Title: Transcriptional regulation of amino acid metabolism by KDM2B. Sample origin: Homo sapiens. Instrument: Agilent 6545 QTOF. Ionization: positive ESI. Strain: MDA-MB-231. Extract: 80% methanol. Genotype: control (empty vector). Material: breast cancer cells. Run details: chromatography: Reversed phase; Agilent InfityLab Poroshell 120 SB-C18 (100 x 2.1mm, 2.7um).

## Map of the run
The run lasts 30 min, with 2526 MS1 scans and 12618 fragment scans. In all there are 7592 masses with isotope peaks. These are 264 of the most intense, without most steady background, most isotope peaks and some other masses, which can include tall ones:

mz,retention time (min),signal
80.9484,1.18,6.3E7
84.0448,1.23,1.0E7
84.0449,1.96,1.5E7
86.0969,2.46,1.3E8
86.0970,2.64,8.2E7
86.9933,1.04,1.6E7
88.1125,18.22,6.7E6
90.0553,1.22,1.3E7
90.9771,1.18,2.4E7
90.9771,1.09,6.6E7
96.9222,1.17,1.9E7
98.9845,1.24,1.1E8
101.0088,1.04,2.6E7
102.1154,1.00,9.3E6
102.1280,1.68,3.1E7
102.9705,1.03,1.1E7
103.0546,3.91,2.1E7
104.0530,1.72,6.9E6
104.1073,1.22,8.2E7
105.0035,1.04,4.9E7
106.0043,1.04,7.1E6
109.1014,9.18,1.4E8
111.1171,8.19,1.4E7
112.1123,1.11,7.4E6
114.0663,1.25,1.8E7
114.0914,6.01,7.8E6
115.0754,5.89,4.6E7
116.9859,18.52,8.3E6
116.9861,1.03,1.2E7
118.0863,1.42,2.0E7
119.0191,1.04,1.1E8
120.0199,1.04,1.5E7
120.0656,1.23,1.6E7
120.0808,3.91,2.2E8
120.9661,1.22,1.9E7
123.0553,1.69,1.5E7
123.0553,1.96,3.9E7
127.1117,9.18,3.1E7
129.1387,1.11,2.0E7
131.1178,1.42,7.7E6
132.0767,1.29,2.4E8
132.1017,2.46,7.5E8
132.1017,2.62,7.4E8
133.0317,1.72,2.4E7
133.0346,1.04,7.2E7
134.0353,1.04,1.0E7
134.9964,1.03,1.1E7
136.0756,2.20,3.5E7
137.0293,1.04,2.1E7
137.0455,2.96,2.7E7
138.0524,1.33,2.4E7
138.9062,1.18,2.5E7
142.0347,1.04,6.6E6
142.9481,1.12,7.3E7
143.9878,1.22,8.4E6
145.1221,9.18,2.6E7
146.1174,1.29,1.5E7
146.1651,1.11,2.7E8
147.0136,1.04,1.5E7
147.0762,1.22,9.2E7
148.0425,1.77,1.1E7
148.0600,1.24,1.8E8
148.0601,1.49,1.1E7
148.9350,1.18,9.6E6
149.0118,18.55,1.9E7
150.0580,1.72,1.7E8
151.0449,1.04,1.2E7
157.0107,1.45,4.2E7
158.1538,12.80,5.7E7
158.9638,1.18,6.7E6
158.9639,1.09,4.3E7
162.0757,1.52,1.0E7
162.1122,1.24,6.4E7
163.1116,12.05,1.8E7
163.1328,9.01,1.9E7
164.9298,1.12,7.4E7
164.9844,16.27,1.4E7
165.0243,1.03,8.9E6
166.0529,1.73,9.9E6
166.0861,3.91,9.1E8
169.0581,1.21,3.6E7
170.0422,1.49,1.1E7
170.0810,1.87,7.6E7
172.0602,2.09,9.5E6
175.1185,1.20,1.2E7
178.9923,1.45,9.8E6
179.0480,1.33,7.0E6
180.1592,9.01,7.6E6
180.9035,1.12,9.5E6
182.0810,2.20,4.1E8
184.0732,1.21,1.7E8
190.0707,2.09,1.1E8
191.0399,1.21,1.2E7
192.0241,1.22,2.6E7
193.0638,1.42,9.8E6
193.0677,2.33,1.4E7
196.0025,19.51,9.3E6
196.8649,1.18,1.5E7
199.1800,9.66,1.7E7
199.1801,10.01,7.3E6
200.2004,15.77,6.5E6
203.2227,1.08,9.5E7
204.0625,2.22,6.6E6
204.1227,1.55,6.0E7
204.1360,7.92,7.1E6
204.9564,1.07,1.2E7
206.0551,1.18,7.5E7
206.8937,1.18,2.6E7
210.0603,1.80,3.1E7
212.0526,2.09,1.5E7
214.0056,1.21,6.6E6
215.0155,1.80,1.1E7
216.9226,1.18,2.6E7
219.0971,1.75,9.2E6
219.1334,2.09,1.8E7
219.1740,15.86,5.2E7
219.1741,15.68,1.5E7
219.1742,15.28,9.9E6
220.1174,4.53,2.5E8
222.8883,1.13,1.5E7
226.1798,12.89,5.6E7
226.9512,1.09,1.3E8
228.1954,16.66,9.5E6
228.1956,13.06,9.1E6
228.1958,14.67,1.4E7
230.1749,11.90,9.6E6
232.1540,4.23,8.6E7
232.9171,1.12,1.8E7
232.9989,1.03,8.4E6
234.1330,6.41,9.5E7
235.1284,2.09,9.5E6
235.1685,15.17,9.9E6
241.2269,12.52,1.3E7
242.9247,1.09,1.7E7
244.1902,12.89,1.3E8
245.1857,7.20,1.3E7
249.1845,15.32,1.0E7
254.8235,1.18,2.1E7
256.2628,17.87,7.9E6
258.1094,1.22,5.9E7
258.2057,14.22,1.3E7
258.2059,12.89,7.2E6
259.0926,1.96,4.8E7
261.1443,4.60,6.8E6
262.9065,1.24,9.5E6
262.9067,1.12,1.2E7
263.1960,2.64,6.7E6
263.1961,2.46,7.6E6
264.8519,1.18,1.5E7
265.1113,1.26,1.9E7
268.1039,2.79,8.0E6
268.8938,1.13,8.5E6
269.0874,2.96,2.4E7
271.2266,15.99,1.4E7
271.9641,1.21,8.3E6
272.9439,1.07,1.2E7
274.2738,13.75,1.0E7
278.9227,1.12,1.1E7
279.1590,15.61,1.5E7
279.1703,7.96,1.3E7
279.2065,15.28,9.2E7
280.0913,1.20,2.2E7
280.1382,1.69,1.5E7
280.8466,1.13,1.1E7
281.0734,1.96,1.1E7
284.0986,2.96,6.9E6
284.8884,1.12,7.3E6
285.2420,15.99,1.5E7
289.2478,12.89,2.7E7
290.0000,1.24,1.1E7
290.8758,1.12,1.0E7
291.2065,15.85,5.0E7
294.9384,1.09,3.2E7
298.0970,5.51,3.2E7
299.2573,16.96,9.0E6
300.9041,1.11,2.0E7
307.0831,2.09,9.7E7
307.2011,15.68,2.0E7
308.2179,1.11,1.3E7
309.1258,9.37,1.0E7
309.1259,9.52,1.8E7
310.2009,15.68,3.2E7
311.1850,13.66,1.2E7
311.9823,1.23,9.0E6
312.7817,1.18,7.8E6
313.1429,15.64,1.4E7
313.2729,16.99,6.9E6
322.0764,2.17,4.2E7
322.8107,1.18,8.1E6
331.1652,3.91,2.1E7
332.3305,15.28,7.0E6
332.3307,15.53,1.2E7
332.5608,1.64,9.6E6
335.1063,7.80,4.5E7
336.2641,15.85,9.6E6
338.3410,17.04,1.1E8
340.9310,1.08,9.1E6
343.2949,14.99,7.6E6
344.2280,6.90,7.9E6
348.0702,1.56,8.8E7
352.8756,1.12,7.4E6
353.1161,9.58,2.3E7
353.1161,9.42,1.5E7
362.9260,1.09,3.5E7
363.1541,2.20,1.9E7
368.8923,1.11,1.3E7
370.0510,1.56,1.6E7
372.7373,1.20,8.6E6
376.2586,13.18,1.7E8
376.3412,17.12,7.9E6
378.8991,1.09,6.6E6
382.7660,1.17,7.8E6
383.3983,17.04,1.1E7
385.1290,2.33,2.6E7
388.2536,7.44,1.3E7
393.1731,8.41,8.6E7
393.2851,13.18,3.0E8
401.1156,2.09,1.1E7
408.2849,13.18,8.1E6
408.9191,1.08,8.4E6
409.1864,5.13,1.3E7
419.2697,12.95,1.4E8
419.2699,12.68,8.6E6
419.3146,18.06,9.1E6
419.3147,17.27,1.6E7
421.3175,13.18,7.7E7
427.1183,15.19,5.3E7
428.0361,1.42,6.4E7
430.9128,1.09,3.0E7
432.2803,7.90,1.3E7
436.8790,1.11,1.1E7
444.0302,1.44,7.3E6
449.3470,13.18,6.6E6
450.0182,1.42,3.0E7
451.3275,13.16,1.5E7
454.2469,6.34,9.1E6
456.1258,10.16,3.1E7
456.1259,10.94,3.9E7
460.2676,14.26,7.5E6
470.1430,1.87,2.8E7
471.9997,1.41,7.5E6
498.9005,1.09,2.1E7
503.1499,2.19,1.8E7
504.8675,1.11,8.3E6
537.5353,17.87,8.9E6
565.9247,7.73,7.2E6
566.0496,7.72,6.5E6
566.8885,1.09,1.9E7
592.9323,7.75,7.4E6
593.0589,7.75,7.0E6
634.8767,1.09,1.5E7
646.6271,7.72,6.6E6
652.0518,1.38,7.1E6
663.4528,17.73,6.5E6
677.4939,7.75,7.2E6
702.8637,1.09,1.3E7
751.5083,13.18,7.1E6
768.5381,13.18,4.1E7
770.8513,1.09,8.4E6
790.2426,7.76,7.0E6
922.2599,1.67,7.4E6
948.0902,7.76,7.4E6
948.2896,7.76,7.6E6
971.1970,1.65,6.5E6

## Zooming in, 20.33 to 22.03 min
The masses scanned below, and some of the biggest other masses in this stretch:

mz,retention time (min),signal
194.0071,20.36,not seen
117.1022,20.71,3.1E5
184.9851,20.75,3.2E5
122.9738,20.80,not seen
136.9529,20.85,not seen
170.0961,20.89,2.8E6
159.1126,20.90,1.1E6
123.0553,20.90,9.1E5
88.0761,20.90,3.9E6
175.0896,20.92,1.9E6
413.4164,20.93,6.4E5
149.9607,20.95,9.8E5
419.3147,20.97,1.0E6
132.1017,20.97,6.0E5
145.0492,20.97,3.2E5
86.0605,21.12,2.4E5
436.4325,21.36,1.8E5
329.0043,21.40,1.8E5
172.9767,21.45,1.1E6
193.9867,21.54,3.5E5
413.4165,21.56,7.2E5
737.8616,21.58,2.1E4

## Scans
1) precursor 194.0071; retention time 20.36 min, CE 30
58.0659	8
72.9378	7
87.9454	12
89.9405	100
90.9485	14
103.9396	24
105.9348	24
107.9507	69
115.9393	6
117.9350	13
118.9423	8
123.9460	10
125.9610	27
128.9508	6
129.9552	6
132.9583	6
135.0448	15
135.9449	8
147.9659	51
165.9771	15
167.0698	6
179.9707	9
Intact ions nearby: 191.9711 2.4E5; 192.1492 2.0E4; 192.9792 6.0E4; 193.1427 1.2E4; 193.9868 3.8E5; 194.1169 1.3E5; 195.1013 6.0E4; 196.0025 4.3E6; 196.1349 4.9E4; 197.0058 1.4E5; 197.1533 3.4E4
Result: Reads as inorganic or metal-containing ion.

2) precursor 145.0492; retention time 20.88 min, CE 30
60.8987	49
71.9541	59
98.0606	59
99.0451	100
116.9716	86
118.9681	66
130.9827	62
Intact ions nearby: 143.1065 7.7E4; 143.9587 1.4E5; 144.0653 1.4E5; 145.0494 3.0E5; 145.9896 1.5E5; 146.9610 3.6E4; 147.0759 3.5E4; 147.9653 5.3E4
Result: Ion formula C6H9O4+; adduct and structure open. Much of the strong signal is not assigned to this ion.

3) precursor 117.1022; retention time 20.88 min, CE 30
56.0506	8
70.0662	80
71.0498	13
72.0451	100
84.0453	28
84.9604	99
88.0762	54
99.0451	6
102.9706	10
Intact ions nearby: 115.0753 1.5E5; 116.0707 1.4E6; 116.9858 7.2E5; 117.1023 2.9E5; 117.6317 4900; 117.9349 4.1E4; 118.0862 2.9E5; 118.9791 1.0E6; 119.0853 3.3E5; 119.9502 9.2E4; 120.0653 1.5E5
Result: C5H13N2O+; most likely C5H12N2O as [M+H]+. No structure assigned. This scan alone may not settle the call. The spectrum may be mixed.
Chance of each structure for C5H12N2O [M+H]+: Tetramethylurea, CN(C)C(=O)N(C)C: 0.48; 3-amino-N,N-dimethylpropanamide, CN(C)C(=O)CCN: 0.03; not listed: 0.49
Assigned peaks: 56.0506 C3H6N+ loss of C2H7NO; 70.0662 C4H8N+ loss of CH5NO; 71.0498 C4H7O+ loss of CH6N2; 72.0451 C3H6NO+ loss of C2H7N; 88.0762 C4H10NO+ loss of CH3N

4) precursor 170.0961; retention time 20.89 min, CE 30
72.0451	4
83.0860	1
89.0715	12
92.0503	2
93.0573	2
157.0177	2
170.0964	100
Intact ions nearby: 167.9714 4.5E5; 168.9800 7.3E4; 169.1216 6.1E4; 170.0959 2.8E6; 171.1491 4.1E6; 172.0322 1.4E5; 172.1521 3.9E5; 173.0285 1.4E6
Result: Ion formula C12H12N+; adduct and structure open.

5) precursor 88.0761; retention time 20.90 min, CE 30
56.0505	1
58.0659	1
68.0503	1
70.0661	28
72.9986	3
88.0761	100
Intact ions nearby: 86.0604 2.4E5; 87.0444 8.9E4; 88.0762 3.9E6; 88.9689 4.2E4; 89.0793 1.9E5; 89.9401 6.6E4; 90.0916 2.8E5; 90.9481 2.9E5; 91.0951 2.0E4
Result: Ion formula C4H10NO+; adduct and structure open.
Chance of each structure: Diethanolamine, OCCNCCO as [M+H-H2O]+: 0.28; 1,2-dimethylaziridin-2-ol, CN1CC1(C)O as [M+H]+: 0.05; 2-(1-Aziridinyl)ethanol, OCCN1CC1 as [M+H]+: 0.04; not listed: 0.63
Assigned peaks: 56.0505 C3H6N+ loss of CH4O; 70.0661 C4H8N+ loss of H2O; 88.0761 C4H10NO+ precursor

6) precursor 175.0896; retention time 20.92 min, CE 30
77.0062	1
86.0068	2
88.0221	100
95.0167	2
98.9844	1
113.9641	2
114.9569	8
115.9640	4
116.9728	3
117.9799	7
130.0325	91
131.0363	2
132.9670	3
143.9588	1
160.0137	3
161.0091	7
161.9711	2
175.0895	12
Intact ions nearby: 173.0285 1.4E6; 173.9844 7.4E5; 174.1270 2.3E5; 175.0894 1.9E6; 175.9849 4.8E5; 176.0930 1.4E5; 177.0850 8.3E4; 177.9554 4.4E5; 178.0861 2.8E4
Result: C7H15N2OS+; most likely C7H14N2OS as [M+H]+. No structure assigned.
Chance of each structure for C7H14N2OS [M+H]+: N,N-dimethylmorpholine-4-carbothioamide, CN(C)C(=S)N1CCOCC1: 0.36; not listed: 0.64
Assigned peaks: 88.0221 C3H6NS+ loss of C4H9NO; 130.0325 C5H8NOS+ loss of C2H7N; 175.0895 C7H15N2OS+ precursor

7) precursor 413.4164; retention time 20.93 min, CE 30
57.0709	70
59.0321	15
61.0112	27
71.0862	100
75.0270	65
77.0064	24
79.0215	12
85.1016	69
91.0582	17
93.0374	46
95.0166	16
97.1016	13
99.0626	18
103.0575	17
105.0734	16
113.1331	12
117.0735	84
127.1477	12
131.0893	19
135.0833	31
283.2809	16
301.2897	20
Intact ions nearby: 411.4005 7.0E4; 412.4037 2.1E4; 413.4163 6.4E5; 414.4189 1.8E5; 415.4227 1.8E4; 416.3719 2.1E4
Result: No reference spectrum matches. No confident formula. Small ions: 113.1331 C8H17+, 97.1016 C7H13+, 85.1016 C6H13+, 71.0862 C5H11+.

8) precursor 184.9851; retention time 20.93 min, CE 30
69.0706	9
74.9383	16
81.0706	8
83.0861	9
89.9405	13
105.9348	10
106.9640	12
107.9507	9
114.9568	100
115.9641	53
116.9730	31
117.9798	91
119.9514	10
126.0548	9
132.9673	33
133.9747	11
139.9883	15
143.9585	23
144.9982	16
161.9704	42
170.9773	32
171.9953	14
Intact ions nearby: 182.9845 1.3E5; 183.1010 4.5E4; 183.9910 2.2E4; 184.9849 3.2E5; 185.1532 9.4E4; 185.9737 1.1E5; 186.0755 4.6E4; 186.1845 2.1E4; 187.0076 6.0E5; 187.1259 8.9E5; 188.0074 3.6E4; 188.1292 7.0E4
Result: Reads as inorganic or metal-containing ion.

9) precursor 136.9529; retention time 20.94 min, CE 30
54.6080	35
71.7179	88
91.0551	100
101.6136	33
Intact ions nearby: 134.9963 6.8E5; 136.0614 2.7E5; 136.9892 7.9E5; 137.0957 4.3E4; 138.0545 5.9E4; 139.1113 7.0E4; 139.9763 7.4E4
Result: Probably not a sample metabolite as such: iron adduct ion, FeCH5O4+. This scan alone may not settle the call.

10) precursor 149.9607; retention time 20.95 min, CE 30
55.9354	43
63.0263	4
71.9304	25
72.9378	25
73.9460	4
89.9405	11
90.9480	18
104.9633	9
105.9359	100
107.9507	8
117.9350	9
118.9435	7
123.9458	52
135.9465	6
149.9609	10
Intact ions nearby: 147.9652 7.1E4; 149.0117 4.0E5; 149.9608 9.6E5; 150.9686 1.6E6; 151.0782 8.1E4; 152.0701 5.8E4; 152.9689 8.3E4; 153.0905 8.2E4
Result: Reads as inorganic or metal-containing ion.

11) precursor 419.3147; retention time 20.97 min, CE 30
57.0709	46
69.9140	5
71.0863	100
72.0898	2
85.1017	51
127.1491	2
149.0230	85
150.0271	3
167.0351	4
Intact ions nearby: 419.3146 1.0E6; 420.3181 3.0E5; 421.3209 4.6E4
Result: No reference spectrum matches. No confident formula. Small ions: 85.1017 C6H13+, 71.0863 C5H11+.

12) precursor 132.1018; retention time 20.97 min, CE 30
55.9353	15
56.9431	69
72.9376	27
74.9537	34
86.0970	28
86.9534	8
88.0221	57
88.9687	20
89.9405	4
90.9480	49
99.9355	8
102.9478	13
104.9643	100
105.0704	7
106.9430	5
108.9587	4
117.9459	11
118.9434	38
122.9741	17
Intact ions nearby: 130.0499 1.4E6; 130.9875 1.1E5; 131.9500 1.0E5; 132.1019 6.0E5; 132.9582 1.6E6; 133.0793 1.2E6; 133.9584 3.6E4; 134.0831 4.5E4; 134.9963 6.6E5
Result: Ion formula C6H14NO2+; adduct and structure open. Much of the strong signal is not assigned to this ion.

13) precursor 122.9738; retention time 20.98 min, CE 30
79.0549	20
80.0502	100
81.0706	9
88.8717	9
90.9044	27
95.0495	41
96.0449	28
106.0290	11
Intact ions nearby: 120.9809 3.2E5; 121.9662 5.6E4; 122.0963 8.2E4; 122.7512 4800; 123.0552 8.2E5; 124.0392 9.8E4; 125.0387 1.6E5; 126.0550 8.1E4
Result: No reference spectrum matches. No confident formula.

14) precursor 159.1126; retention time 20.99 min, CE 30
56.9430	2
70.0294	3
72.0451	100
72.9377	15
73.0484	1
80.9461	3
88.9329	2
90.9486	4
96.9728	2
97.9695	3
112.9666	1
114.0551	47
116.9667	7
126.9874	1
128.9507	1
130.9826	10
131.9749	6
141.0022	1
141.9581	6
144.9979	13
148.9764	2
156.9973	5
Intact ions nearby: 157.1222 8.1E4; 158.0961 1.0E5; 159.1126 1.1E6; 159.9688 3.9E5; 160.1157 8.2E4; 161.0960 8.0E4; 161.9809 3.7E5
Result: Tentatively N,N-dimethylmorpholine-4-carboxamide, CN(C)C(=O)N1CCOCC1 or a related isomer (C7H14N2O2, [M+H]+).
Chance of each structure for C7H14N2O2 [M+H]+: N,N-dimethylmorpholine-4-carboxamide, CN(C)C(=O)N1CCOCC1: 0.48; not listed: 0.52
Assigned peaks: 72.0451 C3H6NO+ loss of C4H9NO; 114.0551 C5H8NO2+ loss of C2H7N

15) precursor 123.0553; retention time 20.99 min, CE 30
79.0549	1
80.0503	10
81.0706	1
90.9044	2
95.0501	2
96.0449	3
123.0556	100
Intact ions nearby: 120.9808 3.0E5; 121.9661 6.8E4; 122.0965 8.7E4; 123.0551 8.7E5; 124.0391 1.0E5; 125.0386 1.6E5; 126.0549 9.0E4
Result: Tentatively Nicotinamide, NC(=O)c1cccnc1 (C6H6N2O, [M+H]+).
Chance of each structure for C6H6N2O [M+H]+: Nicotinamide, NC(=O)c1cccnc1: 0.56; Isonicotinamide, NC(=O)c1ccncc1: 0.05; not listed: 0.39
Assigned peaks: 80.0503 C5H6N+ loss of HNCO; 96.0449 C5H6NO+ loss of HCN; 123.0556 C6H7N2O+ precursor

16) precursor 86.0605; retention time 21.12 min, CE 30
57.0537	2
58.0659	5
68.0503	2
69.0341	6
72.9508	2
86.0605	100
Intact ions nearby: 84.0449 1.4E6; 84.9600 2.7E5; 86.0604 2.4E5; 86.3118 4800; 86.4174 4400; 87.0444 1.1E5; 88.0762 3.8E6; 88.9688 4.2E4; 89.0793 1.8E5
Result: C4H8NO+; most likely C4H7NO as [M+H]+. No structure assigned.
Assigned peaks: 58.0659 C3H8N+ loss of CO; 68.0503 C4H6N+ loss of H2O; 69.0341 C4H5O+ loss of NH3; 86.0605 C4H8NO+ precursor

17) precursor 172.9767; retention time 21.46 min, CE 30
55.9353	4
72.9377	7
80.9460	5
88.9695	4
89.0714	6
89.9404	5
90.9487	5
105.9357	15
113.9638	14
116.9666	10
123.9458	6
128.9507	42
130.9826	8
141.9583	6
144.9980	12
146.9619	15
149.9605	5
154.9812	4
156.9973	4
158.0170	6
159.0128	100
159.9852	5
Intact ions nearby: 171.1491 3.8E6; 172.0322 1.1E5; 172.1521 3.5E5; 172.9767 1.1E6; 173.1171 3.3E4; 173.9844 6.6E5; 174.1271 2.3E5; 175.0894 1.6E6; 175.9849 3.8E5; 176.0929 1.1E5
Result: Reads as inorganic or metal-containing ion.

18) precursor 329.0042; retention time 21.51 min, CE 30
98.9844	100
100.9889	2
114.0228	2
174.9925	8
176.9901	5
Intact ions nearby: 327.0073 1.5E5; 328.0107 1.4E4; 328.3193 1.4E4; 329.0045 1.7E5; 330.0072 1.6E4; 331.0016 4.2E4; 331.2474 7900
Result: Tentative composition C9H19Cl3O4P+. What was isolated is the M+2 isotope of that ion.

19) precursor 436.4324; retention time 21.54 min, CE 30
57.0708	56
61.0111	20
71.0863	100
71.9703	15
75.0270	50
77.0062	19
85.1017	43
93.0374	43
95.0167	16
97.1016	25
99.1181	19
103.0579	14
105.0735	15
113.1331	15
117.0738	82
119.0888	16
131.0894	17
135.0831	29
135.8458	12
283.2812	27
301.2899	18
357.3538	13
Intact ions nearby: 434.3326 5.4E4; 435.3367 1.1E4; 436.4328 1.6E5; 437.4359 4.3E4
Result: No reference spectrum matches. No confident formula. Small ions: 113.1331 C8H17+, 97.1016 C7H13+, 85.1017 C6H13+, 71.0863 C5H11+.

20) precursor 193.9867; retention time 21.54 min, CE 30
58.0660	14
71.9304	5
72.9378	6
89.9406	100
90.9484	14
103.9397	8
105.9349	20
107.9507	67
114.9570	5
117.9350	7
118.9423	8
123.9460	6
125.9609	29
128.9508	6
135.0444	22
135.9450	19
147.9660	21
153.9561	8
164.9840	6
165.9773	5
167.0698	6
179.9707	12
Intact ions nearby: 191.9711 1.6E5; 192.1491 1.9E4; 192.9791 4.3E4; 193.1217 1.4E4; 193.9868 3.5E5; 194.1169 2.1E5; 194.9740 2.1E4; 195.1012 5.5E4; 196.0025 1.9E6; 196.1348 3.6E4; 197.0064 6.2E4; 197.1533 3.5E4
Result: Reads as inorganic or metal-containing ion.

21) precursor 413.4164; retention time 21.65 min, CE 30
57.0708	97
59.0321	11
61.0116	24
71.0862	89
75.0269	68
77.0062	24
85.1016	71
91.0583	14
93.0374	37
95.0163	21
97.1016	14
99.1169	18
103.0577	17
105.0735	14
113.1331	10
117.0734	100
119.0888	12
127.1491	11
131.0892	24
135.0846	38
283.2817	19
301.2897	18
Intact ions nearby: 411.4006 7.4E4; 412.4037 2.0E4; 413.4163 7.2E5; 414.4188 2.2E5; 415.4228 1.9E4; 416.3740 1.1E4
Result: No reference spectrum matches. No confident formula. Small ions: 127.1491 C9H19+, 113.1331 C8H17+, 99.1169 C7H15+, 97.1016 C7H13+, 85.1016 C6H13+, 71.0862 C5H11+.

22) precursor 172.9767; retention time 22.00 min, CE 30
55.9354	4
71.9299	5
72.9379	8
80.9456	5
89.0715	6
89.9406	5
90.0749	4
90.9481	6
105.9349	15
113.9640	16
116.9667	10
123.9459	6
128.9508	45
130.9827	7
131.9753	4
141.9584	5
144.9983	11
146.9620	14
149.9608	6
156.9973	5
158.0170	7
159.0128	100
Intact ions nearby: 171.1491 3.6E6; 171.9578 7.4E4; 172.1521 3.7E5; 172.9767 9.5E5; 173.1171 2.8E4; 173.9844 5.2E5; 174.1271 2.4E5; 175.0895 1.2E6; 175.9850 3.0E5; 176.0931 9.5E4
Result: Reads as inorganic or metal-containing ion.

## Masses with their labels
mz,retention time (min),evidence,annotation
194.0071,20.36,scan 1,"probably an inorganic or metal-containing ion (not in the survey scan, so doubtful)"
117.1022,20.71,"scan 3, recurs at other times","probably C5H12N2O [M+H]+ (the spectrum may be mixed) (perhaps background, or a peak's tail)"
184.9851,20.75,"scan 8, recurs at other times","probably an inorganic or metal-containing ion (perhaps background, or a peak's tail)"
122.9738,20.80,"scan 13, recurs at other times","unknown (perhaps background, or a peak's tail)"
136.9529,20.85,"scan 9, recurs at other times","probably an iron adduct ion (not in the survey scan, so doubtful) (perhaps background, or a peak's tail)"
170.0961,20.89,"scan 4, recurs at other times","probably C12H12N+ (perhaps background, or a peak's tail)"
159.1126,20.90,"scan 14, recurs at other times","tentatively N,N-dimethylmorpholine-4-carboxamide or an isomer, C7H14N2O2 [M+H]+ (perhaps background, or a peak's tail)"
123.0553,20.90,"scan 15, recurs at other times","tentatively Nicotinamide, C6H6N2O [M+H]+ (perhaps background, or a peak's tail)"
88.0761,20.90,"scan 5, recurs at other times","C4H10NO+ (perhaps background, or a peak's tail)"
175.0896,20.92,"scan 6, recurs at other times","probably C7H14N2OS [M+H]+ (perhaps background, or a peak's tail)"
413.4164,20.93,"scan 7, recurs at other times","unknown (perhaps background, or a peak's tail)"
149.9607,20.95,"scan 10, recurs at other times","probably an inorganic or metal-containing ion (perhaps background, or a peak's tail)"
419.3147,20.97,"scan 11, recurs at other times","unknown (perhaps background, or a peak's tail)"
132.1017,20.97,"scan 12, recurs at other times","probably C6H14NO2+ (the spectrum may be mixed) (perhaps background, or a peak's tail)"
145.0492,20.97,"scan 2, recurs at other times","probably C6H9O4+ (the spectrum may be mixed) (perhaps background, or a peak's tail)"
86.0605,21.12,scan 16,probably C4H7NO [M+H]+
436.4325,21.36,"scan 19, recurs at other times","unknown (perhaps background, or a peak's tail)"
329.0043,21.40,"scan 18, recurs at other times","perhaps an isotope peak of C9H19Cl3O4P+ (perhaps background, or a peak's tail)"
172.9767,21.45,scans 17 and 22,probably an inorganic or metal-containing ion
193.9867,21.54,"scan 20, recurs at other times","probably an inorganic or metal-containing ion (perhaps background, or a peak's tail)"
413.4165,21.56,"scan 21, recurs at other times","unknown (perhaps background, or a peak's tail)"
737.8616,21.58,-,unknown